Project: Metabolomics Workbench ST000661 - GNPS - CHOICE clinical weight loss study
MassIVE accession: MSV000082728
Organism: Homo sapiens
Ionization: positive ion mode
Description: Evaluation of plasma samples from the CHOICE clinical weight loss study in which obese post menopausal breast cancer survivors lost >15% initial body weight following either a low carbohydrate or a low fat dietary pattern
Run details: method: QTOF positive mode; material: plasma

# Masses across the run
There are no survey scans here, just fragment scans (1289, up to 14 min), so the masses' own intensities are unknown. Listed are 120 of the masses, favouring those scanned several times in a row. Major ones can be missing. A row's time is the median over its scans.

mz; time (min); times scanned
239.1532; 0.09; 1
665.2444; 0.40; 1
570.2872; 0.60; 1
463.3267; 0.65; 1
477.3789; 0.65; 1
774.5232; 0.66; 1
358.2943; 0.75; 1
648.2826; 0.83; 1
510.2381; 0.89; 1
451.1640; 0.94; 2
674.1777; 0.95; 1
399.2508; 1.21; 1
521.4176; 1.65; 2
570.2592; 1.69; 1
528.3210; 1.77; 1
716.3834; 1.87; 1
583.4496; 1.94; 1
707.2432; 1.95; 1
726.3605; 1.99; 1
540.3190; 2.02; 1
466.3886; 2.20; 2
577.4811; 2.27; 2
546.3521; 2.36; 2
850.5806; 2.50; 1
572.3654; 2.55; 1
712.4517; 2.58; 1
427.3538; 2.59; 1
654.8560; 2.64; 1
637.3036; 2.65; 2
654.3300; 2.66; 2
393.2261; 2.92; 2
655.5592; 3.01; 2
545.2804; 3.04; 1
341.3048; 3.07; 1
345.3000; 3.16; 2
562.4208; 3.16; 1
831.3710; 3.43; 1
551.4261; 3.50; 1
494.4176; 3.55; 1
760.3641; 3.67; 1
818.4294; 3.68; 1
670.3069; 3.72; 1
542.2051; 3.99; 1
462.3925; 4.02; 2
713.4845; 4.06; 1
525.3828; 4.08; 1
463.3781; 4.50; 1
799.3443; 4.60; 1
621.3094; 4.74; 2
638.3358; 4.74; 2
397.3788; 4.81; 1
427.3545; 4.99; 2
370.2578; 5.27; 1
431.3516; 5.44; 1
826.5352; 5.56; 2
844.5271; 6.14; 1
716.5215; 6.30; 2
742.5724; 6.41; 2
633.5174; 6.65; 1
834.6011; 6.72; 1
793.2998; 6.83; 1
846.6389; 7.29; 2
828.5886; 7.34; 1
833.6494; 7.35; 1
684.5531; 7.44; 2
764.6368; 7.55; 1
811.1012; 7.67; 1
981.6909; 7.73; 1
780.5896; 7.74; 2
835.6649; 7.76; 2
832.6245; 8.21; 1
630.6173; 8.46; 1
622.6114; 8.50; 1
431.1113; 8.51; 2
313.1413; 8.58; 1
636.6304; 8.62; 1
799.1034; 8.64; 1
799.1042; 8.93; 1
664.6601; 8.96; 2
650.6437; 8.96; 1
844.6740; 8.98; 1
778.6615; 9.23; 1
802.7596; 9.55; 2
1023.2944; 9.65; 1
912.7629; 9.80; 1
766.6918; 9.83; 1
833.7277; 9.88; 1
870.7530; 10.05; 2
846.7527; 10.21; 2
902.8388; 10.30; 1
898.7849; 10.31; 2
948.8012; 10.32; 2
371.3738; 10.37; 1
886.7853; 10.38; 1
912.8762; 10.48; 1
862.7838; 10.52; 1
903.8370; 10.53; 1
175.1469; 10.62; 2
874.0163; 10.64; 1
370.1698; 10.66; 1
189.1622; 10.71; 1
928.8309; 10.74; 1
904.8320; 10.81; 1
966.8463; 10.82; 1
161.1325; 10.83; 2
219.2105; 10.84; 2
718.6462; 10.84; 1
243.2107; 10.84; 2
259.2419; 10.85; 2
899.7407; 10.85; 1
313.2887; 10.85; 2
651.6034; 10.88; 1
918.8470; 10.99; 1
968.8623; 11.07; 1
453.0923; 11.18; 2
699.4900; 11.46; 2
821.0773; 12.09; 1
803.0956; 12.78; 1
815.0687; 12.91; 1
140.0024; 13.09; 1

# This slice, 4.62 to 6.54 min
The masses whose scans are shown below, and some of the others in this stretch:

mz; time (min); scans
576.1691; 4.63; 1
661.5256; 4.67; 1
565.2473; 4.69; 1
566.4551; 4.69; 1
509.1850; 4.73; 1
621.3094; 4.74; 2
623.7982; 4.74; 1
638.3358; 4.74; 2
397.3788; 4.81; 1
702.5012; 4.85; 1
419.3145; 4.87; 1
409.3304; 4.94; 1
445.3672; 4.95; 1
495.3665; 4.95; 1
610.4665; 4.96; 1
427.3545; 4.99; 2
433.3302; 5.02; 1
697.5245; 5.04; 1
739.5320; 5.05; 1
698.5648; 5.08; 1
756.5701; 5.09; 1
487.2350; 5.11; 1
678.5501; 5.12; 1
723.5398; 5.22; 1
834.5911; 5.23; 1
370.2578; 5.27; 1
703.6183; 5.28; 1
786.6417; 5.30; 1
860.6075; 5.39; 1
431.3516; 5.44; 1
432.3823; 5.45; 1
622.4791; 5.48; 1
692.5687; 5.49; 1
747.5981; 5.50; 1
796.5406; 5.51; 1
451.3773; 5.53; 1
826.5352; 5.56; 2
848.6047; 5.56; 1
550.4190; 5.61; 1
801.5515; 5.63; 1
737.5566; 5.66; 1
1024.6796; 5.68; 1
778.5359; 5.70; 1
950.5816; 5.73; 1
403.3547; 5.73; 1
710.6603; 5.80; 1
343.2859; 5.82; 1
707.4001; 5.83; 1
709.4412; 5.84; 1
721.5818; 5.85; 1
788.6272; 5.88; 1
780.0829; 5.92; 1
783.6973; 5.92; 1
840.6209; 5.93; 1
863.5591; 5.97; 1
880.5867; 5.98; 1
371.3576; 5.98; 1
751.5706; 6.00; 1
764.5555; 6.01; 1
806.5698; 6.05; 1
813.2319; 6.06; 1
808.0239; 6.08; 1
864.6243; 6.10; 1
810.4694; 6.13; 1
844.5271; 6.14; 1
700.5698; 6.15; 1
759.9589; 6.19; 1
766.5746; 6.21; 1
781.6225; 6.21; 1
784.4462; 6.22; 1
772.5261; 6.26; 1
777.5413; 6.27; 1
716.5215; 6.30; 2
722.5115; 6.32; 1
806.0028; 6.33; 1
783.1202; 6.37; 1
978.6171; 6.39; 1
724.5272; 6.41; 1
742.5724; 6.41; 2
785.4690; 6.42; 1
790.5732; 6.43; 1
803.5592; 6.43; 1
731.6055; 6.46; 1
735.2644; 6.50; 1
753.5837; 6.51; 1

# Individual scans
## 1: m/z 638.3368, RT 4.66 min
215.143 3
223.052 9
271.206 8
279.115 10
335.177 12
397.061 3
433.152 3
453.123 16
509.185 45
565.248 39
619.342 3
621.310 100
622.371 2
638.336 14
Tentative composition C33H54NO7P2+. Confidence 0.59.
Candidates for C33H50O7P2 [M+NH4]+, with the chance of each:
  0.39 CC(C)(C)c1ccc(OP2OCC3(CO2)COP(=O)(Oc2ccc(C(C)(C)C)cc2C(C)(C)C)OC3)c(C(C)(C)C)c1
  0.61 something else
Assigned peaks:
  638.336: C33H54NO7P2+ (precursor)
  621.310: C33H51O7P2+ (loss of NH3)
  565.248: C29H43O7P2+ (loss of C4H11N)
  509.185: C25H35O7P2+ (loss of C8H19N)
  453.123: C21H27O7P2+ (loss of C12H27N)
  335.177: C19H28O3P+
  279.115: C15H20O3P+
  271.206: C19H27O+
  223.052: C11H12O3P+

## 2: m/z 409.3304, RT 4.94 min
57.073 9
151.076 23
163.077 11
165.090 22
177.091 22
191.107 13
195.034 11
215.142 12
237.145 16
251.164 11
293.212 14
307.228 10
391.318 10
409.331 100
Tentative composition C25H45O4+. A better scan would help confirm this.

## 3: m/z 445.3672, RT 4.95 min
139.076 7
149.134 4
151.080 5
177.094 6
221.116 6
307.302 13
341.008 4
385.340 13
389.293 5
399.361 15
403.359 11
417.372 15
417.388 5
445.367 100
Tentative composition C29H49O3+.

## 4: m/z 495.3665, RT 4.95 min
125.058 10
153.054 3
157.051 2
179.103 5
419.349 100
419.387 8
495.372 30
Tentative composition C29H51O6+. This ion alone may not settle the call.

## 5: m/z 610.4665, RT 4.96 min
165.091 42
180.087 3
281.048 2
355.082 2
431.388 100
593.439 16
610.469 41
Tentatively Cc1c(C)c2c(c(C)c1OC1OC(CO)C(O)C(O)C1O)CCC(C)(CCCC(C)CCCC(C)CCCC(C)C)O2 or a related isomer (C35H60O7, [M+NH4]+). Confidence 0.68. Class: Prenol lipids.
Assigned peaks:
  610.469: C35H64NO7+ (precursor)
  431.388: C29H51O2+ (loss of C6H13NO5)
  165.091: C10H13O2+

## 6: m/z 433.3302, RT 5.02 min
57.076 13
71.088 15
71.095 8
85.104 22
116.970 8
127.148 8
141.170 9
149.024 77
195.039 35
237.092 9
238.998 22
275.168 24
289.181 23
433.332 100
Likely formula C27H44O4 ([M+H]+, ion C27H45O4+).

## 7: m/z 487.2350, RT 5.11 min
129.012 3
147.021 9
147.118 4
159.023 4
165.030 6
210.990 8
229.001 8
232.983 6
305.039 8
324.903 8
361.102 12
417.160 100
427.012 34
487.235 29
Likely formula C24H40O6P2 ([M+H]+, ion C24H41O6P2+). A better scan would help confirm this. Confidence 0.71.
Candidates for C24H40O6P2 [M+H]+, with the chance of each:
  0.13 CC(C)(C)COP1OCC2(CO1)COP(Oc1ccc(C(C)(C)C)cc1C(C)(C)C)OC2 (in silico)
  0.87 something else
Assigned peaks:
  487.235: C24H41O6P2+ (precursor)
  417.160: C19H31O6P2+ (loss of C5H10)
  147.118: C11H15+
  147.021: C5H8O3P+

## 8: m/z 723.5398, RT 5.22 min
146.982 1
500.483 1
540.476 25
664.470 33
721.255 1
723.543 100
A weak lead: SM 34:2;O2, C39H77N2O6P, [M+Na]+. Confidence 0.55.
Assigned peaks:
  723.543: C39H77N2NaO6P+ (precursor)
  664.470: C36H68NNaO6P+ (loss of C3H9N)

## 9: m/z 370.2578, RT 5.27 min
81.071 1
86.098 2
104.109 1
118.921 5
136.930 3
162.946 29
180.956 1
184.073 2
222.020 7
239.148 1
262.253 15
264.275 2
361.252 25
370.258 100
Tentative composition C20H36NO5+. The call may need more than this one scan.

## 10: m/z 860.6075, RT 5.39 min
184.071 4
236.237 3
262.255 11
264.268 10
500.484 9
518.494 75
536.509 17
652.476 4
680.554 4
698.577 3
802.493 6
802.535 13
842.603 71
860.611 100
A weak lead: Hex2Cer 34:2;O2, C46H85NO13, [M+H]+. Confidence 0.80.
Assigned peaks:
  860.611: C46H86NO13+ (precursor)
  842.603: C46H84NO12+ (loss of H2O)
  802.535: C42H76NO13+ (loss of C4H10)
  698.577: C44H76NO5+
  518.494: C34H64NO2+
  500.484: C34H62NO+
  236.237: C16H30N+

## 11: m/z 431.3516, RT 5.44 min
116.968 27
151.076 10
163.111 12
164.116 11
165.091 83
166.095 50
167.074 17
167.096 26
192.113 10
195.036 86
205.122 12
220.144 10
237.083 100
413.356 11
Composition C28H47O3+; not identified further. A better scan would help confirm this.

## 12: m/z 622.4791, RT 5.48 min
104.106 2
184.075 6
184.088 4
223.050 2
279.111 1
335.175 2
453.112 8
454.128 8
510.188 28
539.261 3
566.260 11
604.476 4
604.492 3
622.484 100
Tentative composition C33H69NO7P+.

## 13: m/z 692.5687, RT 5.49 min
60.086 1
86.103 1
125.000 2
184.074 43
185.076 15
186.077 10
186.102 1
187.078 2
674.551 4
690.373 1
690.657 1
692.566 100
Ranked ion formulas (unconfirmed): C37H79N3O6P+, score 0.31.

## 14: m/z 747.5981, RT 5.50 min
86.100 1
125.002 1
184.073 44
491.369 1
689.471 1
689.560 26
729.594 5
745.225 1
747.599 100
A weak lead: SM 36:1;O3, C41H83N2O7P, [M+H]+. A better scan would help confirm this. Confidence 0.60.
Assigned peaks:
  747.599: C41H84N2O7P+ (precursor)
  729.594: C41H82N2O6P+ (loss of H2O)
  689.560: C38H78N2O6P+ (loss of C3H6O)
  184.073: C5H15NO4P+

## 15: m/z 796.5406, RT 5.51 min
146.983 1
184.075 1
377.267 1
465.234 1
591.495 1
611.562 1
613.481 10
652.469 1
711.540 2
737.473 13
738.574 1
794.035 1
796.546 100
Lipid PC 34:2;O (C42H80NO9P, [M+Na]+); chains and positions are not fixed. Confidence 0.95.
Assigned peaks:
  796.546: C42H80NNaO9P+ (precursor)
  737.473: C39H71NaO9P+ (loss of C3H9N)
  611.562: C38H75O5+ (loss of C4H5NNaO4P)
  377.267: C21H38NaO4+

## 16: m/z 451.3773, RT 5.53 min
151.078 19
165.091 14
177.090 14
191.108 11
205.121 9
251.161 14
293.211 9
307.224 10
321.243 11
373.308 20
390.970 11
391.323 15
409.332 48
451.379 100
Mass differences fit C3H6 to 409.332.

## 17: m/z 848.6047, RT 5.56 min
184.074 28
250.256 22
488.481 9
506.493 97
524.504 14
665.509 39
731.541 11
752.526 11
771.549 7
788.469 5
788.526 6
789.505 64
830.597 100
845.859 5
Likely formula C45H85NO13 ([M+H]+, ion C45H86NO13+). Confidence 0.98. Class: Sphingolipids.
Assigned peaks:
  830.597: C45H84NO12+ (loss of H2O)
  524.504: C33H66NO3+
  506.493: C33H64NO2+

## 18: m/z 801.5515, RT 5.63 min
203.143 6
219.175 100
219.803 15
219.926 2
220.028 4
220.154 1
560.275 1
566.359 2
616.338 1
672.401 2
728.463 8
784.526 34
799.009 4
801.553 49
[M+NH4]+ of C48H69N3O6; best candidate, uncertain: Irganox 3114, CC(C)(C)c1cc(Cn2c(=O)n(Cc3cc(C(C)(C)C)c(O)c(C(C)(C)C)c3)c(=O)n(Cc3cc(C(C)(C)C)c(O)c(C(C)(C)C)c3)c2=O)cc(C(C)(C)C)c1O. Confidence 0.65. Class: Benzene and substituted derivatives.
Candidates for C48H69N3O6 [M+NH4]+, with the chance of each:
  0.65 Irganox 3114, CC(C)(C)c1cc(Cn2c(=O)n(Cc3cc(C(C)(C)C)c(O)c(C(C)(C)C)c3)c(=O)n(Cc3cc(C(C)(C)C)c(O)c(C(C)(C)C)c3)c2=O)cc(C(C)(C)C)c1O
  0.35 something else
Assigned peaks:
  801.553: C48H73N4O6+ (precursor)
  784.526: C48H70N3O6+ (loss of NH3)
  728.463: C44H62N3O6+ (loss of C4H11N)
  219.175: C15H23O+
  203.143: C14H19O+

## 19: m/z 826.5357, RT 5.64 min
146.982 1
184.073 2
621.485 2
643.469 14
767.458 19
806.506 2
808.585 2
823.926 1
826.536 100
Tentative composition C46H78NNaO8P+. This ion alone may not settle the call.

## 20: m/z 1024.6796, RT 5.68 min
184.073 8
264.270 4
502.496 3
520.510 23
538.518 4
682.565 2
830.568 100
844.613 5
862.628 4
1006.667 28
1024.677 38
Likely formula C52H97NO18 ([M+H]+, ion C52H98NO18+). Confidence 0.89. Class: Sphingolipids. A better scan would help confirm this.
Candidates for C52H97NO18 [M+H]+, with the chance of each:
  0.13 CCCCCCCCCCCCCC=CC(O)C(COC1OC(CO)C(OC2OC(CO)C(OC3OC(CO)C(O)C(O)C3O)C(O)C2O)C(O)C1O)NC(=O)CCCCCCCCCCCCCCC
  0.03 CCCCCCCCCCCCCC=CC(O)C(COC1OC(COC2OC(COC3OC(CO)C(O)C(O)C3O)C(O)C(O)C2O)C(O)C(O)C1O)NC(=O)CCCCCCCCCCCCCCC
  0.84 something else
Assigned peaks:
  1024.677: C52H98NO18+ (precursor)
  1006.667: C52H96NO17+ (loss of H2O)
  830.568: C44H80NO13+ (loss of C8H18O5)
  264.270: C18H34N+

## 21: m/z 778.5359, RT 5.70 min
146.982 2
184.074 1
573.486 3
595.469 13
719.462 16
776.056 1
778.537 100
Tentative composition C42H78NNaO8P+. Confidence 0.51. Class: Glycerophospholipids.
Assigned peaks:
  778.537: C42H78NNaO8P+ (precursor)
  719.462: C39H69NaO8P+ (loss of C3H9N)
  573.486: C35H66NaO4+
  146.982: C2H5NaO4P+

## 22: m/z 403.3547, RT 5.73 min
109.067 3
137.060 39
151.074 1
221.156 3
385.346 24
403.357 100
Tentative composition C27H47O2+. A better scan would help confirm this. Confidence 0.78.
Candidates for C27H46O2 [M+H]+, with the chance of each:
  0.29 delta-Tocopherol, Cc1cc(O)cc2c1OC(C)(CCCC(C)CCCC(C)CCCC(C)C)CC2
  0.06 CC1=CC(=O)C=C(CCC(C)CCCC(C)CCCC(C)CCCC(C)C)C1=O (in silico)
  0.65 something else
Assigned peaks:
  403.357: C27H47O2+ (precursor)
  385.346: C27H45O+ (loss of H2O)
  137.060: C8H9O2+

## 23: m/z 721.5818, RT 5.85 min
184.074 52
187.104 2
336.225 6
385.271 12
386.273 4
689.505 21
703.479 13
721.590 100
A weak lead: SM 34:0;O3, C39H81N2O7P, [M+H]+. A better scan would help confirm this. Confidence 0.69.
Assigned peaks:
  721.590: C39H82N2O7P+ (precursor)
  184.074: C5H15NO4P+

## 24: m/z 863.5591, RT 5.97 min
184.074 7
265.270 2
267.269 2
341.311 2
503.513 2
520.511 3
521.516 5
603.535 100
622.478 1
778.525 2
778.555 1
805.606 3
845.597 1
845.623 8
A weak lead: PI 36:2, C45H83O13P, [M+H]+. This ion alone may not settle the call. Confidence 0.54.
Assigned peaks:
  603.535: C39H71O4+

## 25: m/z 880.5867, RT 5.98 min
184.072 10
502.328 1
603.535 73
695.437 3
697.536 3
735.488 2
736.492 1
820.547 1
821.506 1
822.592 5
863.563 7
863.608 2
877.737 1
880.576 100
Appears at about the same time as scan 24, and the two masses fit one molecule, C45H83O13P, as [M+H]+ there and [M+NH4]+ here. Fragments are those of a phosphatidylinositol. Mass fits PI 36:2, C45H83O13P, as [M+NH4]+.
Assigned peaks:
  863.563: C45H84O13P+ (loss of NH3)
  603.535: C39H71O4+

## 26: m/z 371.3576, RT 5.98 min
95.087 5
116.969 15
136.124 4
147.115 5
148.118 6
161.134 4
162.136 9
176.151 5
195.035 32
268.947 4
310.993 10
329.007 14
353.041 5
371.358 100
Low-mass fragments fit 161.134 C12H17+.

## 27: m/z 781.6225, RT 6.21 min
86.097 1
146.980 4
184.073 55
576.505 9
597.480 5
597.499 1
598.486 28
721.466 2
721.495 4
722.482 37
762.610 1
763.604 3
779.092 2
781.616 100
Composition C45H86N2O6P+; not identified further.

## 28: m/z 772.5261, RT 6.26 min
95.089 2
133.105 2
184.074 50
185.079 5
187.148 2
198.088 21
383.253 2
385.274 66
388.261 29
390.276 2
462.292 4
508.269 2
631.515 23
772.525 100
Composition C45H75NO7P+; not identified further. Confidence 0.99. Class: Glycerophospholipids.
Assigned peaks:
  772.525: C45H75NO7P+ (precursor)
  388.261: C20H39NO4P+
  198.088: C6H17NO4P+
  184.074: C5H15NO4P+

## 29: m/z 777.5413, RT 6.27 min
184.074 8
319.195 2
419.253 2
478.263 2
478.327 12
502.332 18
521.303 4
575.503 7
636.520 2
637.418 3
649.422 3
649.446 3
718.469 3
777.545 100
Tentative composition C40H78N2O10P+. A better scan would help confirm this. Confidence 0.72.
Assigned peaks:
  777.545: C40H78N2O10P+ (precursor)
  718.469: C37H69NO10P+ (loss of C3H9N)
  649.446: C34H66O9P+ (loss of C6H12N2O)
  637.418: C31H62N2O9P+ (loss of C9H16O)
  636.520: C38H70NO6+ (loss of C2H8NO4P)
  521.303: C24H46N2O8P+
  502.332: C26H49NO6P+
  184.074: C5H15NO4P+

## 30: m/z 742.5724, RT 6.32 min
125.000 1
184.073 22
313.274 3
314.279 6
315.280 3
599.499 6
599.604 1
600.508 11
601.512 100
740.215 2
Probably PC O-34:3, C42H80NO7P, as [M+H]+. A better scan would help confirm this. Confidence 0.82.
Assigned peaks:
  184.073: C5H15NO4P+

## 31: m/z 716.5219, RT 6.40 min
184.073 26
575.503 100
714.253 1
Composition C39H75NO8P+; not identified further. Confidence 0.99. Class: Glycerophospholipids.
Assigned peaks:
  575.503: C37H67O4+ (loss of C2H8NO4P)
  184.073: C5H15NO4P+

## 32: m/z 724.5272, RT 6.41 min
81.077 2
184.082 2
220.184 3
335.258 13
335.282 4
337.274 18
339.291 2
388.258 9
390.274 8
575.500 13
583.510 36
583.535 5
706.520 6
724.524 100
Mass differences fit H2O to 706.520, C2H8NO4P to 583.510.

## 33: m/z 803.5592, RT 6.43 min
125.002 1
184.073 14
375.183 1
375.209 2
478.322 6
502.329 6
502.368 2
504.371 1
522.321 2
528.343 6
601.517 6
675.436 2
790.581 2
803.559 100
A weak lead: PS 37:2, C43H80NO10P, [M+H]+. What was isolated is the M+1 isotope of that ion. Confidence 0.51.

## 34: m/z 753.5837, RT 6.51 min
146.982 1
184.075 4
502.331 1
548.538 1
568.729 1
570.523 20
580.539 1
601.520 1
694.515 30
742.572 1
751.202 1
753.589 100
Probably SM 36:1;O2, C41H83N2O6P, as [M+Na]+. Confidence 0.89.
Assigned peaks:
  753.589: C41H83N2NaO6P+ (precursor)
  694.515: C38H74NNaO6P+ (loss of C3H9N)
  184.075: C12H10NO+

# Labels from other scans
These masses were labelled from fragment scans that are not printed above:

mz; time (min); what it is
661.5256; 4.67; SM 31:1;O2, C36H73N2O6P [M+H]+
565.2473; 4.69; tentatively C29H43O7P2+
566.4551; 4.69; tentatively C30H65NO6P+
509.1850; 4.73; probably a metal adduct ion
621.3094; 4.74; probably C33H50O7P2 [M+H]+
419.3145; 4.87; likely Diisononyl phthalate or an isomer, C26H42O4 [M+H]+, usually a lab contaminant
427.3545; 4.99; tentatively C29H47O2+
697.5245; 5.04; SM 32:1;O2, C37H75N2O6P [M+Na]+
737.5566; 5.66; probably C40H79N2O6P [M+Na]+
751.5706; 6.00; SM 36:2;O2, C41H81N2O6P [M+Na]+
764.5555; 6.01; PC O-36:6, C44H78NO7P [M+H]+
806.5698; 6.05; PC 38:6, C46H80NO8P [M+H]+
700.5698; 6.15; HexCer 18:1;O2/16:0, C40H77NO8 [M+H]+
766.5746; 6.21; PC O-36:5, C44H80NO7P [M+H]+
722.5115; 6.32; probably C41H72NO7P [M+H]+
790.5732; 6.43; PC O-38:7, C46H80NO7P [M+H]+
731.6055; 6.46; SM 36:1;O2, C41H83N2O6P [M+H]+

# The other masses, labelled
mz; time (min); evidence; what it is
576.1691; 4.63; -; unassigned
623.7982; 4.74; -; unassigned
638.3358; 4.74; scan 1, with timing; probably [M+NH4]+ of the molecule that gives 621.3094 (C33H50O7P2)
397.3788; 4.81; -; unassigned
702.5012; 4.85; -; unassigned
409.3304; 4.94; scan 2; tentatively C25H45O4+
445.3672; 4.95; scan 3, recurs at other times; tentatively C29H49O3+ (perhaps background, or a peak's tail)
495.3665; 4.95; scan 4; tentatively C29H51O6+
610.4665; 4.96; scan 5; tentatively Cc1c(C)c2c(c(C)c1OC1OC(CO)C(O)C(O)C1O)CCC(C)(CCCC(C)CCCC(C)CCCC(C)C)O2 or an isomer, C35H60O7 [M+NH4]+
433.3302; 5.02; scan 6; probably C27H44O4 [M+H]+
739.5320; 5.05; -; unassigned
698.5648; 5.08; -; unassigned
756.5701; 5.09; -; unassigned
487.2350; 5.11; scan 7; probably C24H40O6P2 [M+H]+
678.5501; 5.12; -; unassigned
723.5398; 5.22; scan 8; tentatively SM 34:2;O2, C39H77N2O6P [M+Na]+
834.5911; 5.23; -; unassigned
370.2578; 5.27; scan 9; tentatively C20H36NO5+
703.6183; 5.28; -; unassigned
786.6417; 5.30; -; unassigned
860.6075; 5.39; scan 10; tentatively Hex2Cer 34:2;O2, C46H85NO13 [M+H]+
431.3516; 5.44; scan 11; probably C28H47O3+
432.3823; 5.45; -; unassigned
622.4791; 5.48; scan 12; tentatively C33H69NO7P+
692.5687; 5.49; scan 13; unassigned
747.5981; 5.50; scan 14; tentatively SM 36:1;O3, C41H83N2O7P [M+H]+
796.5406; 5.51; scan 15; PC 34:2;O, C42H80NO9P [M+Na]+
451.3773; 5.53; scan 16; unassigned
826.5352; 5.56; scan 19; tentatively C46H78NNaO8P+
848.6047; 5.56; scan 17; probably C45H85NO13 [M+H]+
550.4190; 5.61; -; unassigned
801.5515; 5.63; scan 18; tentatively Irganox 3114, C48H69N3O6 [M+NH4]+, usually a lab contaminant
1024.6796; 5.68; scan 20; probably C52H97NO18 [M+H]+
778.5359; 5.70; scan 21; tentatively C42H78NNaO8P+
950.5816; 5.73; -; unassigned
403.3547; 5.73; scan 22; tentatively C27H47O2+
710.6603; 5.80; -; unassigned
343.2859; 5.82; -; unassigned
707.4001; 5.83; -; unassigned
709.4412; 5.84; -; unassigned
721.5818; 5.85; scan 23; tentatively SM 34:0;O3, C39H81N2O7P [M+H]+
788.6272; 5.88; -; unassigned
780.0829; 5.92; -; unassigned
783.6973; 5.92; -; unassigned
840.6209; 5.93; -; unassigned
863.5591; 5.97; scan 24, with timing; probably [M+H]+ of the molecule that gives 880.5867 (PI 36:2)
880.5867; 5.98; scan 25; PI 36:2, C45H83O13P [M+NH4]+
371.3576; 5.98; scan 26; unassigned
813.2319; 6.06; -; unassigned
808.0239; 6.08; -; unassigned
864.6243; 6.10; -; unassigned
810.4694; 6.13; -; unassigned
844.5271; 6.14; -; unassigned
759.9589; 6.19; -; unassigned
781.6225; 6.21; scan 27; probably C45H86N2O6P+
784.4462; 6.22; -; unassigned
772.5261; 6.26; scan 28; C45H75NO7P+
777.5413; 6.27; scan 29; tentatively C40H78N2O10P+
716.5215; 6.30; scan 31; C39H75NO8P+
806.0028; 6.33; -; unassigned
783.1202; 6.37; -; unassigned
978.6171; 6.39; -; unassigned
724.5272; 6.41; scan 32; unassigned
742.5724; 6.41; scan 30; likely PC O-34:3, C42H80NO7P [M+H]+
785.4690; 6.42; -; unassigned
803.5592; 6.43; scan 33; perhaps an isotope peak of C43H81NO10P+
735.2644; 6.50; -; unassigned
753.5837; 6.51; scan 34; likely SM 36:1;O2, C41H83N2O6P [M+Na]+

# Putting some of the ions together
- At 4.74 min, 2 masses probably come from one molecule, C33H50O7P2: 621.3094 [M+H]+ and 638.3358 [M+NH4]+.
- At 5.98 min, 2 masses probably come from one molecule, PI 36:2 (C45H83O13P): 880.5867 [M+NH4]+ and 863.5591 [M+H]+.